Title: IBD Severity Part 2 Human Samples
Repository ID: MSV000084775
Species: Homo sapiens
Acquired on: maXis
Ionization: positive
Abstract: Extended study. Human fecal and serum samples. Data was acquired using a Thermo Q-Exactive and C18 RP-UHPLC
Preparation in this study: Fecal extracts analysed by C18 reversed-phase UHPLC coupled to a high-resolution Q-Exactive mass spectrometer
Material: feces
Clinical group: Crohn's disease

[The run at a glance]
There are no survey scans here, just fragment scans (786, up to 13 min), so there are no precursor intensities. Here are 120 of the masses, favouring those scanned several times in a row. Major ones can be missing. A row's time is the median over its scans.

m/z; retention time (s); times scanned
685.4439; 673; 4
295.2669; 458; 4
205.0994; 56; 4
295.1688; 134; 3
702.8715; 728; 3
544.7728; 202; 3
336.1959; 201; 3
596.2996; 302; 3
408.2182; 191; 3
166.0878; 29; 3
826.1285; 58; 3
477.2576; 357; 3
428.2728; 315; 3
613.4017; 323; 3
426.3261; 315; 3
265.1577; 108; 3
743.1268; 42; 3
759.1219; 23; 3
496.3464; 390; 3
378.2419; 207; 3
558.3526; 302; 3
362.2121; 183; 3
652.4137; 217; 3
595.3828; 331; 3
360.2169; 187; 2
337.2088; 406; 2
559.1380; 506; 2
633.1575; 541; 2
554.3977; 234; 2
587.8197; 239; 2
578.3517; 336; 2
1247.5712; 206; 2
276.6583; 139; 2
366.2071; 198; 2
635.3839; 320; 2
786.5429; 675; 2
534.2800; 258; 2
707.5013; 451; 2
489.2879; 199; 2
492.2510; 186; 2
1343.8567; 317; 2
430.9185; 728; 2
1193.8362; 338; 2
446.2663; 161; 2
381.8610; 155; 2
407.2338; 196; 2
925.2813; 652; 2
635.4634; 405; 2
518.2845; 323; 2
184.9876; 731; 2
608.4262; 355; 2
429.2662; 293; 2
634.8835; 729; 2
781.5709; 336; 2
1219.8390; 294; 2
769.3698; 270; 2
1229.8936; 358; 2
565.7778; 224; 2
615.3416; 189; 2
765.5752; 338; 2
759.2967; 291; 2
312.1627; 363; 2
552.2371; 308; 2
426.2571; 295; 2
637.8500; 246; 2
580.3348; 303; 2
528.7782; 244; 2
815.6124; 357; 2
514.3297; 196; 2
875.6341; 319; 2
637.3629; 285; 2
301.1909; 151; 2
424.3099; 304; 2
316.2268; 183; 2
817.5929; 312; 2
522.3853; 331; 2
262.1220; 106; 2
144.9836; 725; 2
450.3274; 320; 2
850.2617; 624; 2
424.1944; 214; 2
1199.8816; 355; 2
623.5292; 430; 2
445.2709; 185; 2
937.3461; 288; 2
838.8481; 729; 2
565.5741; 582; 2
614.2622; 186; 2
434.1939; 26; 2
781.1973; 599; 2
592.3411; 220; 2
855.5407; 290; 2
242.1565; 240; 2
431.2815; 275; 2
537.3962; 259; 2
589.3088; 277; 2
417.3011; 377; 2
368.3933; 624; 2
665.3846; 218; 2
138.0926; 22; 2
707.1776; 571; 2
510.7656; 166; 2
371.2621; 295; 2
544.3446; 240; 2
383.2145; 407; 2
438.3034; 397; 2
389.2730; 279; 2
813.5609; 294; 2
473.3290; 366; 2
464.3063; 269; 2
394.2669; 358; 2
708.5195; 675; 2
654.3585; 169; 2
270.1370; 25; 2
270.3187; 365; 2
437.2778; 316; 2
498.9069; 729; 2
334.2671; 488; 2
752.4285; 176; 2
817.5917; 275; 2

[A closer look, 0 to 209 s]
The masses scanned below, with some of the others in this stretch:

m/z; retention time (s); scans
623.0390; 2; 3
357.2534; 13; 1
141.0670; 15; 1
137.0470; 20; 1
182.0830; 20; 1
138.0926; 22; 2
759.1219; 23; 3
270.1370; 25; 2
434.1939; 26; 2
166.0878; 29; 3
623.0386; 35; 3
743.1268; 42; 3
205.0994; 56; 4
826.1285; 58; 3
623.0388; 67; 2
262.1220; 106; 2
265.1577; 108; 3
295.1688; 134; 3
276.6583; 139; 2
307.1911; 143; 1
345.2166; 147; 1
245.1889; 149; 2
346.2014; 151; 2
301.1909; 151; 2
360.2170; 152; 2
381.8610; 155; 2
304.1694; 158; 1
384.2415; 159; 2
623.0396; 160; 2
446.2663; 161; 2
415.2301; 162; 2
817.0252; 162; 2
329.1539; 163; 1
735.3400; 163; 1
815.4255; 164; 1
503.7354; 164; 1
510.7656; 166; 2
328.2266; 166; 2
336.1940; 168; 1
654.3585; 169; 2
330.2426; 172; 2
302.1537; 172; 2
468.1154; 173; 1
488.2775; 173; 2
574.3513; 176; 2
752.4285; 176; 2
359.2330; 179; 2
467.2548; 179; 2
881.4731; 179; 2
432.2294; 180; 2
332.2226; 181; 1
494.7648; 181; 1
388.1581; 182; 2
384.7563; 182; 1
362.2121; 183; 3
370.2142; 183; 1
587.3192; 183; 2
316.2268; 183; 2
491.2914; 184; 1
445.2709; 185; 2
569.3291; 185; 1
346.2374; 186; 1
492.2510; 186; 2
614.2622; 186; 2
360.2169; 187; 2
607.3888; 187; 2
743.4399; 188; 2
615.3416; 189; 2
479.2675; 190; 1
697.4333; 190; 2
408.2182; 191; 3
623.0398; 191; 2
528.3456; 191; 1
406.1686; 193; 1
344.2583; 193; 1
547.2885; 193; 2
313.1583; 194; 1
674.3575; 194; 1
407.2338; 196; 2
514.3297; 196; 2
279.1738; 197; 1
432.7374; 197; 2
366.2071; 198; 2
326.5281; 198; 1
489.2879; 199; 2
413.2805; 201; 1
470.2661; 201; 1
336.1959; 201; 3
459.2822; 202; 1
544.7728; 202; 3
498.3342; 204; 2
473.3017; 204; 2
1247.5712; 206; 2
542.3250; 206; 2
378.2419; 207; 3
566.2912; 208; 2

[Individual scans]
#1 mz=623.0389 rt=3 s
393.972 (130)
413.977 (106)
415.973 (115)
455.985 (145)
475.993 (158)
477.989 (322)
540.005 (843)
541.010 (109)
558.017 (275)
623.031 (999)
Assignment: Reads as inorganic or metal-containing ion. This scan alone may not settle the call. Confidence 0.75.

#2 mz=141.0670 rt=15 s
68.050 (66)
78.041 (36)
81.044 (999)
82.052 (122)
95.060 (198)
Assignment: Tentatively imidazole propionate, O=C(O)CCc1c[nH]cn1 (C6H8N2O2, [M+H]+). Confidence 0.70.
Peak formulas, by exact mass: 68.050 = C4H6N+ (C2H3NO2 lost); 81.044 = C4H5N2+ (C2H4O2 lost); 95.060 = C5H7N2+ (CH2O2 lost)
Candidates for C6H8N2O2 [M+H]+, with the chance of each: imidazole propionate, O=C(O)CCc1c[nH]cn1: 70%; none of these: 30%

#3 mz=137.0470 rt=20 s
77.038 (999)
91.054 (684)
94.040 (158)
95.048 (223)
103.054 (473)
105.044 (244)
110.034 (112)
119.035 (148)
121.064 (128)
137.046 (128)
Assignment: Composition C5H5N4O+; not identified further. Much of the strong signal is not assigned to this ion.

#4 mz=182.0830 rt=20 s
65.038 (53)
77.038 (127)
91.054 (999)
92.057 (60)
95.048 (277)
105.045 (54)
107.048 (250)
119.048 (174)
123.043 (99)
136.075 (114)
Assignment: Tentatively Tyrosine, NC(Cc1ccc(O)cc1)C(=O)O (C9H11NO3, [M+H]+). Confidence 0.63.
Peak formulas, by exact mass: 65.038 = C5H5+ (C4H7NO3 lost); 77.038 = C6H5+ (C3H7NO3 lost); 91.054 = C7H7+ (C2H5NO3 lost); 95.048 = C6H7O+ (C3H5NO2 lost); 107.048 = C7H7O+ (C2H5NO2 lost); 119.048 = C8H7O+ (CH5NO2 lost); 123.043 = C7H7O2+ (C2H5NO lost); 136.075 = C8H10NO+ (CH2O2 lost)
Candidates for C9H11NO3 [M+H]+, with the chance of each: Tyrosine, NC(Cc1ccc(O)cc1)C(=O)O: 63%; none of these: 37%

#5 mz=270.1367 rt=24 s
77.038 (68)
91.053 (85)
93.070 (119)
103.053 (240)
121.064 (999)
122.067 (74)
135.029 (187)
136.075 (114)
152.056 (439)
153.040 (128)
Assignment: C13H20NO5+; most likely C13H19NO5 as [M+H]+. No structure assigned. This scan alone may not settle the call. Confidence 0.80.
Peak formulas, by exact mass: 77.038 = C6H5+ (C7H15NO5 lost); 91.053 = C7H7+ (C6H13NO5 lost); 93.070 = C7H9+ (C6H11NO5 lost); 103.053 = C8H7+ (C5H13NO5 lost); 121.064 = C8H9O+ (C5H11NO4 lost); 135.029 = C4H7O5+ (C9H13N lost); 136.075 = C8H10NO+ (C5H10O4 lost); 152.056 = C4H10NO5+ (C9H10 lost)

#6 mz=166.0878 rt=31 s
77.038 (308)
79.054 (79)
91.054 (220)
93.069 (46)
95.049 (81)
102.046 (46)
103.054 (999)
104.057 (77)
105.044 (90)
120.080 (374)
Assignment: Tentatively Phenylalanine, NC(Cc1ccccc1)C(=O)O (C9H11NO2, [M+H]+). Confidence 0.68.
Peak formulas, by exact mass: 77.038 = C6H5+ (C3H7NO2 lost); 79.054 = C6H7+ (C3H5NO2 lost); 91.054 = C7H7+ (C2H5NO2 lost); 93.069 = C7H9+ (C2H3NO2 lost); 95.049 = C6H7O+ (C3H5NO lost); 103.054 = C8H7+ (CH5NO2 lost); 120.080 = C8H10N+ (CH2O2 lost)
Candidates for C9H11NO2 [M+H]+, with the chance of each: Phenylalanine, NC(Cc1ccccc1)C(=O)O: 68%; none of these: 32%

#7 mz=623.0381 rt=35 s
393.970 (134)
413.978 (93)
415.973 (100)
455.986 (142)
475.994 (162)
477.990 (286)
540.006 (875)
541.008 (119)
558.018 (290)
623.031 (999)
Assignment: Reads as inorganic or metal-containing ion. This scan alone may not settle the call. Confidence 0.76.

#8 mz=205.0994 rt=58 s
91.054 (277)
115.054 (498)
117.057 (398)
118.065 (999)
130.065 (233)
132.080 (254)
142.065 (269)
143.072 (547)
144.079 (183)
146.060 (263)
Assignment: Tentatively Tryptophan, NC(Cc1c[nH]c2ccccc12)C(=O)O (C11H12N2O2, [M+H]+). Confidence 0.51.
Peak formulas, by exact mass: 91.054 = C7H7+ (C4H6N2O2 lost); 115.054 = C9H7+ (C2H6N2O2 lost); 118.065 = C8H8N+ (C3H5NO2 lost); 130.065 = C9H8N+ (C2H5NO2 lost); 132.080 = C9H10N+ (C2H3NO2 lost); 142.065 = C10H8N+ (CH5NO2 lost); 144.079 = C10H10N+ (CH3NO2 lost); 146.060 = C9H8NO+ (C2H5NO lost)
Candidates for C11H12N2O2 [M+H]+, with the chance of each: Tryptophan, NC(Cc1c[nH]c2ccccc12)C(=O)O: 51%; none of these: 49%

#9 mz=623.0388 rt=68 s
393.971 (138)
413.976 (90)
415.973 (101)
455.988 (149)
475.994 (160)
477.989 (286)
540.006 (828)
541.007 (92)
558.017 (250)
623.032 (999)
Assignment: Reads as inorganic or metal-containing ion. This scan alone may not settle the call. Confidence 0.75.

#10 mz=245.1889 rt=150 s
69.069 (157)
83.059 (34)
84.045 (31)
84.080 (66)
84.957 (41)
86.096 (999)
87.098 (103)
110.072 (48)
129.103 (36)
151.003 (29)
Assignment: Tentatively Leucylleucine, CC(C)CC(N)C(=O)NC(CC(C)C)C(=O)O or a related isomer (C12H24N2O3, [M+H]+). Confidence 0.66.
Peak formulas, by exact mass: 69.069 = C5H9+ (C7H16N2O3 lost); 84.080 = C5H10N+ (C7H15NO3 lost); 86.096 = C5H12N+ (C7H13NO3 lost)
Candidates for C12H24N2O3 [M+H]+, with the chance of each: Leucylleucine, CC(C)CC(N)C(=O)NC(CC(C)C)C(=O)O: 11%; Isoleucylisoleucine, CCC(C)C(N)C(=O)NC(C(=O)O)C(C)CC: 6%; H-Leu-Ile-OH, CCC(C)C(NC(=O)C(N)CC(C)C)C(=O)O: 6%; H-Ile-Leu-OH, CCC(C)C(N)C(=O)NC(CC(C)C)C(=O)O: 3%; none of these: 74%

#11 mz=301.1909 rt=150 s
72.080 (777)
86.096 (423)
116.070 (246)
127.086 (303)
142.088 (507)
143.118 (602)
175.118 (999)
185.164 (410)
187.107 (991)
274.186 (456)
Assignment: Best ion formula, uncertain: C13H25N4O4+. Confidence 0.54.
Peak formulas, by exact mass: 72.080 = C4H10N+; 86.096 = C5H12N+; 116.070 = C5H10NO2+ (C8H15N3O2 lost); 127.086 = C6H11N2O+ (C7H14N2O3 lost); 143.118 = C7H15N2O+ (C6H10N2O3 lost); 175.118 = C6H15N4O2+ (C7H10O2 lost); 185.164 = C10H21N2O+ (C3H4N2O3 lost); 187.107 = C8H15N2O3+ (C5H10N2O lost)

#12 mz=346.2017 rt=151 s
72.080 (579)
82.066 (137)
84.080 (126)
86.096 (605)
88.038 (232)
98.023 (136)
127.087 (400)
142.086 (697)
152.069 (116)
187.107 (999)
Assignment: C15H28N3O6+; most likely C15H27N3O6 as [M+H]+. No structure assigned. This scan alone may not settle the call. Confidence 0.92.
Peak formulas, by exact mass: 72.080 = C4H10N+; 82.066 = C5H8N+; 84.080 = C5H10N+; 86.096 = C5H12N+; 88.038 = C3H6NO2+; 98.023 = C4H4NO2+; 127.087 = C6H11N2O+; 142.086 = C7H12NO2+; 152.069 = C8H10NO2+ (C7H18N2O4 lost); 187.107 = C8H15N2O3+ (C7H13NO3 lost)
Candidates for C15H27N3O6 [M+H]+, with the chance of each: Asp-Val-Leu, CC(C)CC(NC(=O)C(NC(=O)C(N)CC(=O)O)C(C)C)C(=O)O: 16%; Asp-Val-Ile, CCC(C)C(NC(=O)C(NC(=O)C(N)CC(=O)O)C(C)C)C(=O)O: 7%; none of these: 77%

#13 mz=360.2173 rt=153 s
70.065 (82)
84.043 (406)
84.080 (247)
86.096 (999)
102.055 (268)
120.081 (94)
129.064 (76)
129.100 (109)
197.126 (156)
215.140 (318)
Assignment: Tentatively Glu-Ile-Val, CCC(C)C(NC(=O)C(N)CCC(=O)O)C(=O)NC(C(=O)O)C(C)C or a related isomer (C16H29N3O6, [M+H]+). Confidence 0.50.
Peak formulas, by exact mass: 70.065 = C4H8N+; 84.043 = C4H6NO+; 84.080 = C5H10N+; 86.096 = C5H12N+; 102.055 = C4H8NO2+; 120.081 = C8H10N+; 129.064 = C5H9N2O2+; 129.100 = C6H13N2O+; 197.126 = C10H17N2O2+ (C6H13NO4 lost)
Candidates for C16H29N3O6 [M+H]+, with the chance of each: Glu-Ile-Val, CCC(C)C(NC(=O)C(N)CCC(=O)O)C(=O)NC(C(=O)O)C(C)C: 33%; Glu-Leu-Val, CC(C)CC(NC(=O)C(N)CCC(=O)O)C(=O)NC(C(=O)O)C(C)C: 9%; none of these: 58%

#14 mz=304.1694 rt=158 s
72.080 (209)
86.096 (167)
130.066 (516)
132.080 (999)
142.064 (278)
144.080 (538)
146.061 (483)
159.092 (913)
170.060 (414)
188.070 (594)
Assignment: Tentatively tryptophylvaline, CC(C)C(NC(=O)C(N)Cc1c[nH]c2ccccc12)C(=O)O or a related isomer (C16H21N3O3, [M+H]+). Confidence 0.70. Likely class: Carboxylic acids and derivatives.
Peak formulas, by exact mass: 72.080 = C4H10N+; 86.096 = C5H12N+; 130.066 = C9H8N+ (C7H14N2O3 lost); 132.080 = C9H10N+ (C7H12N2O3 lost); 142.064 = C10H8N+ (C6H14N2O3 lost); 144.080 = C10H10N+ (C6H12N2O3 lost); 146.061 = C9H8NO+ (C7H14N2O2 lost); 159.092 = C10H11N2+ (C6H11NO3 lost); 170.060 = C11H8NO+ (C5H14N2O2 lost); 188.070 = C11H10NO2+ (C5H12N2O lost)

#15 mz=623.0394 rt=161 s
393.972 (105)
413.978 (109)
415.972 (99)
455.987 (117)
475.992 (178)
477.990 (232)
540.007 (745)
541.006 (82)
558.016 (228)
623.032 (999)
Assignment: Reads as inorganic or metal-containing ion. This scan alone may not settle the call. Confidence 0.73.

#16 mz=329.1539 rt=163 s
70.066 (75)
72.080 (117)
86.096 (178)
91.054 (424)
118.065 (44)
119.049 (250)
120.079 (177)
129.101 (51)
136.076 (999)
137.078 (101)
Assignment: Best ion formula, uncertain: C15H25N2O4S+. Confidence 0.67.
Peak formulas, by exact mass: 70.066 = C4H8N+; 72.080 = C4H10N+; 86.096 = C5H12N+; 91.054 = C7H7+; 118.065 = C8H8N+; 119.049 = C8H7O+; 120.079 = C8H10N+; 129.101 = C6H13N2O+; 136.076 = C8H10NO+ (C7H15NO3S lost)

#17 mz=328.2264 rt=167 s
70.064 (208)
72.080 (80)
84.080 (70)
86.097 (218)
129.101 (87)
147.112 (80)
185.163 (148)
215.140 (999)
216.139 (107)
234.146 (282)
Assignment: Best ion formula, uncertain: C16H30N3O4+. Confidence 0.59.
Peak formulas, by exact mass: 70.064 = C4H8N+; 72.080 = C4H10N+; 84.080 = C5H10N+; 86.097 = C5H12N+; 129.101 = C6H13N2O+ (C10H17NO3 lost); 147.112 = C6H15N2O2+ (C10H15NO2 lost); 185.163 = C10H21N2O+ (C6H9NO3 lost); 216.139 = C14H18NO+
Candidates for C16H29N3O4 [M+H]+, with the chance of each: Ile-Pro-Val, CCC(C)C(N)C(=O)N1CCCC1C(=O)NC(C(=O)O)C(C)C: 34%; none of these: 66%

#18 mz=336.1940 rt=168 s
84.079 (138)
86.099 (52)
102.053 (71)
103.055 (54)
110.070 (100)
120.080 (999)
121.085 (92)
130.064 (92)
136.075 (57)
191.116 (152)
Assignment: C17H26N3O4+; most likely C17H25N3O4 as [M+H]+. No structure assigned. Confidence 0.94.
Peak formulas, by exact mass: 84.079 = C5H10N+; 102.053 = C4H8NO2+; 103.055 = C8H7+; 110.070 = C5H8N3+; 120.080 = C8H10N+; 130.064 = C9H8N+; 136.075 = C8H10NO+; 191.116 = C11H15N2O+ (C6H11NO3 lost)
Candidates for C17H25N3O4 [M+H]+, with the chance of each: Phe-Leu-Gly, CC(C)CC(NC(=O)C(N)Cc1ccccc1)C(=O)NCC(=O)O: 11%; Phe-Ile-Gly, CCC(C)C(NC(=O)C(N)Cc1ccccc1)C(=O)NCC(=O)O: 10%; none of these: 79%

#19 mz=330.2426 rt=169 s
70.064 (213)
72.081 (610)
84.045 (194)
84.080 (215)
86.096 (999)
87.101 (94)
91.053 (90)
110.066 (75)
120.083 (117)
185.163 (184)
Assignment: C16H32N3O4+; most likely C16H31N3O4 as [M+H]+. No structure assigned. Confidence 0.94.
Peak formulas, by exact mass: 70.064 = C4H8N+; 72.081 = C4H10N+; 84.045 = C4H6NO+; 84.080 = C5H10N+; 86.096 = C5H12N+; 91.053 = C7H7+; 185.163 = C10H21N2O+ (C6H11NO3 lost)
Candidates for C16H31N3O4 [M+H]+, with the chance of each: Leu-Val-Val, CC(C)CC(N)C(=O)NC(C(=O)NC(C(=O)O)C(C)C)C(C)C: 11%; Ile-Val-Val, CCC(C)C(N)C(=O)NC(C(=O)NC(C(=O)O)C(C)C)C(C)C: 5%; Val-Ile-Val, CCC(C)C(NC(=O)C(N)C(C)C)C(=O)NC(C(=O)O)C(C)C: 5%; Val-Leu-Val, CC(C)CC(NC(=O)C(N)C(C)C)C(=O)NC(C(=O)O)C(C)C: 3%; none of these: 76%

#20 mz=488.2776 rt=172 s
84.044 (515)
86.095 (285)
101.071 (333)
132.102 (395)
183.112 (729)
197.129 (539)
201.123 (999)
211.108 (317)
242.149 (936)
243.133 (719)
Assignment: C21H38N5O8+; most likely C21H37N5O8 as [M+H]+. No structure assigned. This scan alone may not settle the call. Confidence 0.80.
Peak formulas, by exact mass: 84.044 = C4H6NO+; 86.095 = C5H12N+; 101.071 = C4H9N2O+; 132.102 = C6H14NO2+; 183.112 = C9H15N2O2+; 197.129 = C10H17N2O2+; 201.123 = C9H17N2O3+; 242.149 = C11H20N3O3+; 243.133 = C11H19N2O4+

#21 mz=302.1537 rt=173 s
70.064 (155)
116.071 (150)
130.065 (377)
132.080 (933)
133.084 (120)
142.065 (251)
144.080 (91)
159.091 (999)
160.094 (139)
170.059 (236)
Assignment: [M+H]+ of C16H19N3O3; probably trp-pro, NC(Cc1c[nH]c2ccccc12)C(=O)N1CCCC1C(=O)O or a near isomer. Confidence 0.83.
Peak formulas, by exact mass: 70.064 = C4H8N+; 116.071 = C5H10NO2+ (C11H10N2O lost); 130.065 = C9H8N+ (C7H12N2O3 lost); 132.080 = C9H10N+ (C7H10N2O3 lost); 142.065 = C10H8N+ (C6H12N2O3 lost); 144.080 = C10H10N+ (C6H10N2O3 lost); 159.091 = C10H11N2+ (C6H9NO3 lost); 170.059 = C11H8NO+ (C5H12N2O2 lost)

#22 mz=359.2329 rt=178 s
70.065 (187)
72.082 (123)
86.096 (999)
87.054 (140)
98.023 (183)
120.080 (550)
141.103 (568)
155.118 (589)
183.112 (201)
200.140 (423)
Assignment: Tentatively Asn-Ile-Leu, CCC(C)C(NC(=O)C(N)CC(N)=O)C(=O)NC(CC(C)C)C(=O)O or a related isomer (C16H30N4O5, [M+H]+). Confidence 0.52.
Peak formulas, by exact mass: 70.065 = C4H8N+; 72.082 = C4H10N+; 86.096 = C5H12N+; 87.054 = C3H7N2O+; 98.023 = C4H4NO2+; 120.080 = C8H10N+; 141.103 = C7H13N2O+; 155.118 = C8H15N2O+; 183.112 = C9H15N2O2+ (C7H16N2O3 lost)

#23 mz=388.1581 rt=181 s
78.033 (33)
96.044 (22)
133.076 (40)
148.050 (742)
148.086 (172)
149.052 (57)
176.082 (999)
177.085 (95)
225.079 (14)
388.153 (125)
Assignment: Tentatively 4'-hydroxytrazodone, O=c1n(CCCN2CCN(c3ccc(O)c(Cl)c3)CC2)nc2ccccn12 (C19H22ClN5O2, [M+H]+). Confidence 0.63.
Candidates for C19H22ClN5O2 [M+H]+, with the chance of each: 4'-hydroxytrazodone, O=c1n(CCCN2CCN(c3ccc(O)c(Cl)c3)CC2)nc2ccccn12: 63%; O=c1n(CCC[N+]2([O-])CCN(c3cccc(Cl)c3)CC2)nc2ccccn12: 4%; none of these: 33%

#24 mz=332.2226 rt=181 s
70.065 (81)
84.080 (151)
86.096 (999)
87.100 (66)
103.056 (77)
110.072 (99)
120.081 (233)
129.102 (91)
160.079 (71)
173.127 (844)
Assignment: Best ion formula, uncertain: C15H30N3O5+. This scan alone may not settle the call. Confidence 0.70.
Peak formulas, by exact mass: 70.065 = C4H8N+; 84.080 = C5H10N+; 86.096 = C5H12N+; 120.081 = C8H10N+; 129.102 = C6H13N2O+; 173.127 = C8H17N2O2+ (C7H13NO3 lost)
Candidates for C15H29N3O5 [M+H]+, with the chance of each: Ser-Ile-Ile, CCC(C)C(NC(=O)C(NC(=O)C(N)CO)C(C)CC)C(=O)O: 7%; Ser-Leu-Leu, CC(C)CC(NC(=O)C(CC(C)C)NC(=O)C(N)CO)C(=O)O: 6%; Leu-Ile-Ser, CCC(C)C(NC(=O)C(N)CC(C)C)C(=O)NC(CO)C(=O)O: 4%; Leu-Leu-Ser, CC(C)CC(N)C(=O)NC(CC(C)C)C(=O)NC(CO)C(=O)O: 3%; Ile-Ser-Ile, CCC(C)C(N)C(=O)NC(CO)C(=O)NC(C(=O)O)C(C)CC: 3%; none of these: 77%

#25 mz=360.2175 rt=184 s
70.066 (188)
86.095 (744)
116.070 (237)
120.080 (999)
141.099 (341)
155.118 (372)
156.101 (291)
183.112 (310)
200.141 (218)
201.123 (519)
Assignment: C16H30N3O6+; most likely C16H29N3O6 as [M+H]+. No structure assigned. Confidence 0.85. Likely class: Polypeptides. This scan alone may not settle the call.
Peak formulas, by exact mass: 70.066 = C4H8N+; 86.095 = C5H12N+; 116.070 = C5H10NO2+; 120.080 = C8H10N+; 155.118 = C8H15N2O+; 156.101 = C8H14NO2+; 183.112 = C9H15N2O2+ (C7H15NO4 lost); 200.141 = C14H18N+; 201.123 = C9H17N2O3+ (C7H13NO3 lost)
Candidates for C16H29N3O6 [M+H]+, with the chance of each: Asp-Ile-Ile, CCC(C)C(NC(=O)C(NC(=O)C(N)CC(=O)O)C(C)CC)C(=O)O: 9%; Asp-Leu-Ile, CCC(C)C(NC(=O)C(CC(C)C)NC(=O)C(N)CC(=O)O)C(=O)O: 6%; Asp-Leu-Leu, CC(C)CC(NC(=O)C(CC(C)C)NC(=O)C(N)CC(=O)O)C(=O)O: 6%; Asp-Ile-Leu, CCC(C)C(NC(=O)C(N)CC(=O)O)C(=O)NC(CC(C)C)C(=O)O: 6%; none of these: 73%

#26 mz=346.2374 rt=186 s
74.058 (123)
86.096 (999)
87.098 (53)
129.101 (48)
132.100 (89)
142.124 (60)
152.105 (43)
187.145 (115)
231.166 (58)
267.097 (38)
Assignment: C16H32N3O5+; most likely C16H31N3O5 as [M+H]+. No structure assigned. This scan alone may not settle the call. Confidence 0.84.
Peak formulas, by exact mass: 74.058 = C3H8NO+; 86.096 = C5H12N+; 129.101 = C6H13N2O+; 132.100 = C6H14NO2+; 142.124 = C8H16NO+; 152.105 = C9H14NO+ (C7H18N2O4 lost)

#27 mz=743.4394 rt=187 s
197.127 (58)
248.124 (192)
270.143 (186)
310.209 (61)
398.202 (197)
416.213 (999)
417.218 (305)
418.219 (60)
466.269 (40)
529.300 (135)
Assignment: Best ion formula, uncertain: C33H59N8O11+. This scan alone may not settle the call. Confidence 0.76.
Peak formulas, by exact mass: 197.127 = C10H17N2O2+

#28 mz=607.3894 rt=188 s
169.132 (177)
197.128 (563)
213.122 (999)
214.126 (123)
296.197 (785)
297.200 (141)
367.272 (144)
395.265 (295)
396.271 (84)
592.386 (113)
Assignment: Tentatively CC(C)C(NC(=O)C1CCCN1)C(=O)NC(C(=O)NC(C(=O)N1CCCC1C(=O)N1CCCC1C(=O)O)C(C)C)C(C)C or a related isomer (C30H50N6O7, [M+H]+). Confidence 0.63.
Peak formulas, by exact mass: 169.132 = C9H17N2O+; 197.128 = C10H17N2O2+; 213.122 = C10H17N2O3+

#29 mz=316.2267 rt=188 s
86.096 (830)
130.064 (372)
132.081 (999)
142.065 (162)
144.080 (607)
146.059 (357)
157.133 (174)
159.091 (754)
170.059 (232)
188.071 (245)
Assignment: Best ion formula, uncertain: C15H30N3O4+. Confidence 0.71.
Peak formulas, by exact mass: 86.096 = C5H12N+; 130.064 = C9H8N+; 132.081 = C9H10N+; 142.065 = C10H8N+; 144.080 = C10H10N+; 146.059 = C9H8NO+; 157.133 = C8H17N2O+ (C7H13NO3 lost); 159.091 = C10H11N2+; 170.059 = C11H8NO+

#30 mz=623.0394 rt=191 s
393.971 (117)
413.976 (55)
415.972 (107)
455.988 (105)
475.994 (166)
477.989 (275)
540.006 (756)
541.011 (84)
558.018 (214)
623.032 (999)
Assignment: Reads as inorganic or metal-containing ion. This scan alone may not settle the call. Confidence 0.73.

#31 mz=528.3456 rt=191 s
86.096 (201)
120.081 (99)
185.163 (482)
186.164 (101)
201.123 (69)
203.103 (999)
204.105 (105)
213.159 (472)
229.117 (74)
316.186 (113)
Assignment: Best ion formula, uncertain: C25H46N5O7+. Confidence 0.77.
Peak formulas, by exact mass: 86.096 = C5H12N+; 120.081 = C8H10N+; 185.163 = C10H21N2O+; 201.123 = C9H17N2O3+; 203.103 = C8H15N2O4+; 213.159 = C11H21N2O2+; 229.117 = C10H17N2O4+; 316.186 = C14H26N3O5+
Candidates for C25H45N5O7 [M+H]+, with the chance of each: CC(C)CC(NC(=O)C(N)C(C)C)C(=O)NC(CC(C)C)C(=O)N1CCCC1C(=O)NC(CO)C(=O)O: 11%; none of these: 89%

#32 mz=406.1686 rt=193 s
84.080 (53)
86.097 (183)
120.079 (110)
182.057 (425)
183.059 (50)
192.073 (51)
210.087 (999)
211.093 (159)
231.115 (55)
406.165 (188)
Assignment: Best ion formula, uncertain: C19H25ClN5O3+. Confidence 0.57.
Peak formulas, by exact mass: 84.080 = C5H10N+; 86.097 = C5H12N+; 120.079 = C8H10N+; 192.073 = C9H10N3O2+; 406.165 = C19H25ClN5O3+ (precursor)

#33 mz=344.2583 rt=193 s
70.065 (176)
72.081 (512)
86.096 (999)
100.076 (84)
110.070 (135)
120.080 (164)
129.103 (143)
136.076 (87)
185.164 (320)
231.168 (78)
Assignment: Best ion formula, uncertain: C17H34N3O4+. This scan alone may not settle the call. Confidence 0.82.
Peak formulas, by exact mass: 70.065 = C4H8N+; 72.081 = C4H10N+; 86.096 = C5H12N+; 100.076 = C5H10NO+; 110.070 = C5H8N3+; 120.080 = C8H10N+; 129.103 = C6H13N2O+; 136.076 = C8H10NO+; 185.164 = C10H21N2O+ (C7H13NO3 lost); 231.168 = C11H23N2O3+ (C6H11NO lost)
Candidates for C17H33N3O4 [M+H]+, with the chance of each: Leu-Val-Ile, CCC(C)C(NC(=O)C(NC(=O)C(N)CC(C)C)C(C)C)C(=O)O: 7%; Leu-Ile-Val, CCC(C)C(NC(=O)C(N)CC(C)C)C(=O)NC(C(=O)O)C(C)C: 4%; Leu-Val-Leu, CC(C)CC(N)C(=O)NC(C(=O)NC(CC(C)C)C(=O)O)C(C)C: 4%; none of these: 85%

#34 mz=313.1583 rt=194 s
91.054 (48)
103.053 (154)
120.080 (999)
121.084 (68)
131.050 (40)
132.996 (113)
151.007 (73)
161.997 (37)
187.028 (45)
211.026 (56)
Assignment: [M+H]+ of C18H20N2O3; probably Phe-Phe, NC(Cc1ccccc1)C(=O)NC(Cc1ccccc1)C(=O)O or a near isomer. Confidence 0.83.
Peak formulas, by exact mass: 91.054 = C7H7+; 103.053 = C8H7+; 120.080 = C8H10N+ (C10H11NO3 lost)

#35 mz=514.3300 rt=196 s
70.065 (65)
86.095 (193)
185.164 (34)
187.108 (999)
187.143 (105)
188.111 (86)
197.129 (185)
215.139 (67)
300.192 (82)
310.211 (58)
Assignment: Best ion formula, uncertain: C24H44N5O7+. Confidence 0.67.
Peak formulas, by exact mass: 70.065 = C4H8N+; 86.095 = C5H12N+; 187.108 = C8H15N2O3+; 187.143 = C9H19N2O2+; 197.129 = C10H17N2O2+; 300.192 = C14H26N3O4+

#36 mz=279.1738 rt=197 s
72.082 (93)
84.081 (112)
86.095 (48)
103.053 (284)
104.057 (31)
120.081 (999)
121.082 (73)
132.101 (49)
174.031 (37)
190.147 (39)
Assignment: Tentatively 2-[[(2S)-2-amino-3-phenylpropanoyl]amino]hexanoic acid, CCCCC(NC(=O)C(N)Cc1ccccc1)C(=O)O or a related isomer (C15H22N2O3, [M+H]+). Confidence 0.52.
Peak formulas, by exact mass: 72.082 = C4H10N+; 84.081 = C5H10N+ (C10H13NO3 lost); 86.095 = C5H12N+ (C10H11NO3 lost); 103.053 = C8H7+ (C7H16N2O3 lost); 120.081 = C8H10N+ (C7H13NO3 lost); 132.101 = C6H14NO2+ (C9H9NO lost)

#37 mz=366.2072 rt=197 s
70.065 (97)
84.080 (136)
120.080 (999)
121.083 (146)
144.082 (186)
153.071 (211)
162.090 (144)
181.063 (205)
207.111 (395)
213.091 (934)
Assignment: C18H28N3O5+; most likely C18H27N3O5 as [M+H]+. No structure assigned. This scan alone may not settle the call. Confidence 0.88.
Peak formulas, by exact mass: 70.065 = C4H8N+; 84.080 = C5H10N+; 120.080 = C8H10N+; 162.090 = C10H12NO+; 181.063 = C13H9O+; 207.111 = C11H15N2O2+ (C7H13NO3 lost)
Candidates for C18H27N3O5 [M+H]+, with the chance of each: Ser-Phe-Leu, CC(C)CC(NC(=O)C(Cc1ccccc1)NC(=O)C(N)CO)C(=O)O: 18%; Ser-Phe-Ile, CCC(C)C(NC(=O)C(Cc1ccccc1)NC(=O)C(N)CO)C(=O)O: 12%; none of these: 70%

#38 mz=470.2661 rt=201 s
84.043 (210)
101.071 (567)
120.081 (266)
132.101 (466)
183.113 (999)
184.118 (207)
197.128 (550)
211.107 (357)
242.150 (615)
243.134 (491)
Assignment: C21H36N5O7+; most likely C21H35N5O7 as [M+H]+. No structure assigned. Confidence 0.84.
Peak formulas, by exact mass: 84.043 = C4H6NO+; 101.071 = C4H9N2O+; 120.081 = C8H10N+; 132.101 = C6H14NO2+; 183.113 = C9H15N2O2+; 197.128 = C10H17N2O2+; 211.107 = C10H15N2O3+; 242.150 = C11H20N3O3+
Candidates for C21H35N5O7 [M+H]+, with the chance of each: CC(C)CC(NC(=O)C(CCC(N)=O)NC(=O)C(NC(=O)C1CCC(=O)N1)C(C)C)C(=O)O (in silico): 8%; CCC(C)C(NC(=O)C(CCC(N)=O)NC(=O)C(NC(=O)C1CCC(=O)N1)C(C)C)C(=O)O (in silico): 7%; none of these: 85%

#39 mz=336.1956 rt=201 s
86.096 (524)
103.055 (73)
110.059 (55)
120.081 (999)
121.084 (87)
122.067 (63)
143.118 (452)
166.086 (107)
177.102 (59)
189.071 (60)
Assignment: C17H26N3O4+; most likely C17H25N3O4 as [M+H]+. No structure assigned. Confidence 0.95.
Peak formulas, by exact mass: 86.096 = C5H12N+; 103.055 = C8H7+; 110.059 = C6H8NO+; 120.081 = C8H10N+; 143.118 = C7H15N2O+ (C10H11NO3 lost); 166.086 = C9H12NO2+ (C8H14N2O2 lost); 177.102 = C10H13N2O+ (C7H13NO3 lost)
Candidates for C17H25N3O4 [M+H]+, with the chance of each: Gly-Ile-Phe, CCC(C)C(NC(=O)CN)C(=O)NC(Cc1ccccc1)C(=O)O: 22%; Gly-Leu-Phe, CC(C)CC(NC(=O)CN)C(=O)NC(Cc1ccccc1)C(=O)O: 19%; none of these: 59%

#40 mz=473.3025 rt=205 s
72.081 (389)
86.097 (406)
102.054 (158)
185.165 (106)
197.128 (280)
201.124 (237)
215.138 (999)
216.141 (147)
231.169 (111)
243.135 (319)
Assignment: C22H41N4O7+; most likely C22H40N4O7 as [M+H]+. No structure assigned. This scan alone may not settle the call. Confidence 0.89.
Peak formulas, by exact mass: 72.081 = C4H10N+; 86.097 = C5H12N+; 102.054 = C4H8NO2+; 185.165 = C10H21N2O+; 197.128 = C10H17N2O2+; 201.124 = C9H17N2O3+; 215.138 = C10H19N2O3+; 231.169 = C11H23N2O3+

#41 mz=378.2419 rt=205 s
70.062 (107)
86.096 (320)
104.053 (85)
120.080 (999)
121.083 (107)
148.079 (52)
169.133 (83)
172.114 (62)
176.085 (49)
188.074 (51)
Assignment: Tentatively Phe-Leu-Val, CC(C)CC(NC(=O)C(N)Cc1ccccc1)C(=O)NC(C(=O)O)C(C)C or a related isomer (C20H31N3O4, [M+H]+). Confidence 0.51.
Peak formulas, by exact mass: 86.096 = C5H12N+; 120.080 = C8H10N+; 169.133 = C9H17N2O+

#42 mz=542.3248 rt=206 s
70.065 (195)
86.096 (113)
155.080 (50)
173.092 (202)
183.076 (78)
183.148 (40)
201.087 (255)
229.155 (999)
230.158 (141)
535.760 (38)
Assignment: C25H44N5O8+; most likely C25H43N5O8 as [M+H]+. No structure assigned. This scan alone may not settle the call. Confidence 0.72.
Peak formulas, by exact mass: 70.065 = C4H8N+; 86.096 = C5H12N+; 155.080 = C7H11N2O2+; 173.092 = C7H13N2O3+; 183.076 = C8H11N2O3+; 183.148 = C10H19N2O+; 201.087 = C8H13N2O4+; 229.155 = C11H21N2O3+

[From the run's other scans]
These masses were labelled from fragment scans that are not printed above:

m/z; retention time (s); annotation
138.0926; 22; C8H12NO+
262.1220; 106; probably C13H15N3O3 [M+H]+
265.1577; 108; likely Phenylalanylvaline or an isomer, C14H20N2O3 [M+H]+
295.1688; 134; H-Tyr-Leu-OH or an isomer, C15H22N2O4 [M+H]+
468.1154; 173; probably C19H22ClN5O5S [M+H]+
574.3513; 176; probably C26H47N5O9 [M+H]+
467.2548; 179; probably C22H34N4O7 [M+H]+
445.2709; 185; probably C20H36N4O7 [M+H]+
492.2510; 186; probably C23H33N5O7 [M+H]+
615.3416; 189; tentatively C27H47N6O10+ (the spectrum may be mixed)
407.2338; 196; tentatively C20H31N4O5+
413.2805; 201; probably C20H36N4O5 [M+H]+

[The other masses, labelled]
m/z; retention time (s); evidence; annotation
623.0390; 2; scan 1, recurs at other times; probably an inorganic or metal-containing ion (perhaps background, or a peak's tail)
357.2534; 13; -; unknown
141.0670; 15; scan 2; tentatively imidazole propionate, C6H8N2O2 [M+H]+
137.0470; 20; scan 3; probably C5H5N4O+ (the spectrum may be mixed)
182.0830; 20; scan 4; tentatively Tyrosine, C9H11NO3 [M+H]+
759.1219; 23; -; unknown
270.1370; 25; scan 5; probably C13H19NO5 [M+H]+
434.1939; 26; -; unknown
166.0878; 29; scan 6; tentatively Phenylalanine, C9H11NO2 [M+H]+
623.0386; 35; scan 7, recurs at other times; probably an inorganic or metal-containing ion (perhaps background, or a peak's tail)
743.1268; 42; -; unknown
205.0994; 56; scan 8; tentatively Tryptophan, C11H12N2O2 [M+H]+
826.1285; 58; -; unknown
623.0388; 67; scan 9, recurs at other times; probably an inorganic or metal-containing ion (perhaps background, or a peak's tail)
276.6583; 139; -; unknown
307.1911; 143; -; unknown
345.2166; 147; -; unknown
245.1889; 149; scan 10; tentatively Leucylleucine or an isomer, C12H24N2O3 [M+H]+
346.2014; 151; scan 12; probably C15H27N3O6 [M+H]+
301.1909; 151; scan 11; tentatively C13H25N4O4+
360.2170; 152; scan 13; tentatively Glu-Ile-Val or an isomer, C16H29N3O6 [M+H]+
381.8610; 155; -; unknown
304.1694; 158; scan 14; tentatively tryptophylvaline or an isomer, C16H21N3O3 [M+H]+
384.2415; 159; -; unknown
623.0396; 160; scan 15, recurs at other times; probably an inorganic or metal-containing ion (perhaps background, or a peak's tail)
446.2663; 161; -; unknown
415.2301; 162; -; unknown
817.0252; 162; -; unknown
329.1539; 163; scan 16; tentatively C15H25N2O4S+
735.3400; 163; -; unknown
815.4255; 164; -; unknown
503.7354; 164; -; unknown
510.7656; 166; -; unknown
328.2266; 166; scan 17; tentatively C16H30N3O4+
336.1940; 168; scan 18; probably C17H25N3O4 [M+H]+
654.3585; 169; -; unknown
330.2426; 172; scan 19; probably C16H31N3O4 [M+H]+
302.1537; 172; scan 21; likely trp-pro or an isomer, C16H19N3O3 [M+H]+
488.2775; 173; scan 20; probably C21H37N5O8 [M+H]+
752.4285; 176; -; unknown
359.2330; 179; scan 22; tentatively Asn-Ile-Leu or an isomer, C16H30N4O5 [M+H]+
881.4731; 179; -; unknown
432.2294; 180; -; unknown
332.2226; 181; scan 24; tentatively C15H30N3O5+
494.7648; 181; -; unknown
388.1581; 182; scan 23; tentatively 4'-hydroxytrazodone, C19H22ClN5O2 [M+H]+
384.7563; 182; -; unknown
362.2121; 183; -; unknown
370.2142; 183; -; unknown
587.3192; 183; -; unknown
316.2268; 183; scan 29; tentatively C15H30N3O4+
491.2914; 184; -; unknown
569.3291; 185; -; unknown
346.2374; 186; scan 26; probably C16H31N3O5 [M+H]+
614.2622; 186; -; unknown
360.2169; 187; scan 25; probably C16H29N3O6 [M+H]+
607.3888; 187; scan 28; tentatively CC(C)C(NC(=O)C1CCCN1)C(=O)NC(C(=O)NC(C(=O)N1CCCC1C(=O)N1CCCC1C(=O)O)C(C)C)C(C)C or an isomer, C30H50N6O7 [M+H]+
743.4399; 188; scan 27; tentatively C33H59N8O11+
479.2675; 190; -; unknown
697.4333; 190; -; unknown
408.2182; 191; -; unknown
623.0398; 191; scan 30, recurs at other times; probably an inorganic or metal-containing ion (perhaps background, or a peak's tail)
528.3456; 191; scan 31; tentatively C25H46N5O7+
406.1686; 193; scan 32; tentatively C19H25ClN5O3+
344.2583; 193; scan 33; tentatively C17H34N3O4+
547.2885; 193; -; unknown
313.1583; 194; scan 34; likely Phe-Phe or an isomer, C18H20N2O3 [M+H]+
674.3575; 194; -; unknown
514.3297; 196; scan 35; tentatively C24H44N5O7+
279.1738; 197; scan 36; tentatively 2-[[(2S)-2-amino-3-phenylpropanoyl]amino]hexanoic acid or an isomer, C15H22N2O3 [M+H]+
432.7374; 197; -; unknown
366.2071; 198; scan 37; probably C18H27N3O5 [M+H]+
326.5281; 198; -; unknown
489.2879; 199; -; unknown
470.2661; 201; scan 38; probably C21H35N5O7 [M+H]+
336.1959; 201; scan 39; probably C17H25N3O4 [M+H]+
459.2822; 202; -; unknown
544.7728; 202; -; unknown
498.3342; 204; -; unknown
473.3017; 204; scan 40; probably C22H40N4O7 [M+H]+
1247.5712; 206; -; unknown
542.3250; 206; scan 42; probably C25H43N5O8 [M+H]+
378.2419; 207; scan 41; tentatively Phe-Leu-Val or an isomer, C20H31N3O4 [M+H]+
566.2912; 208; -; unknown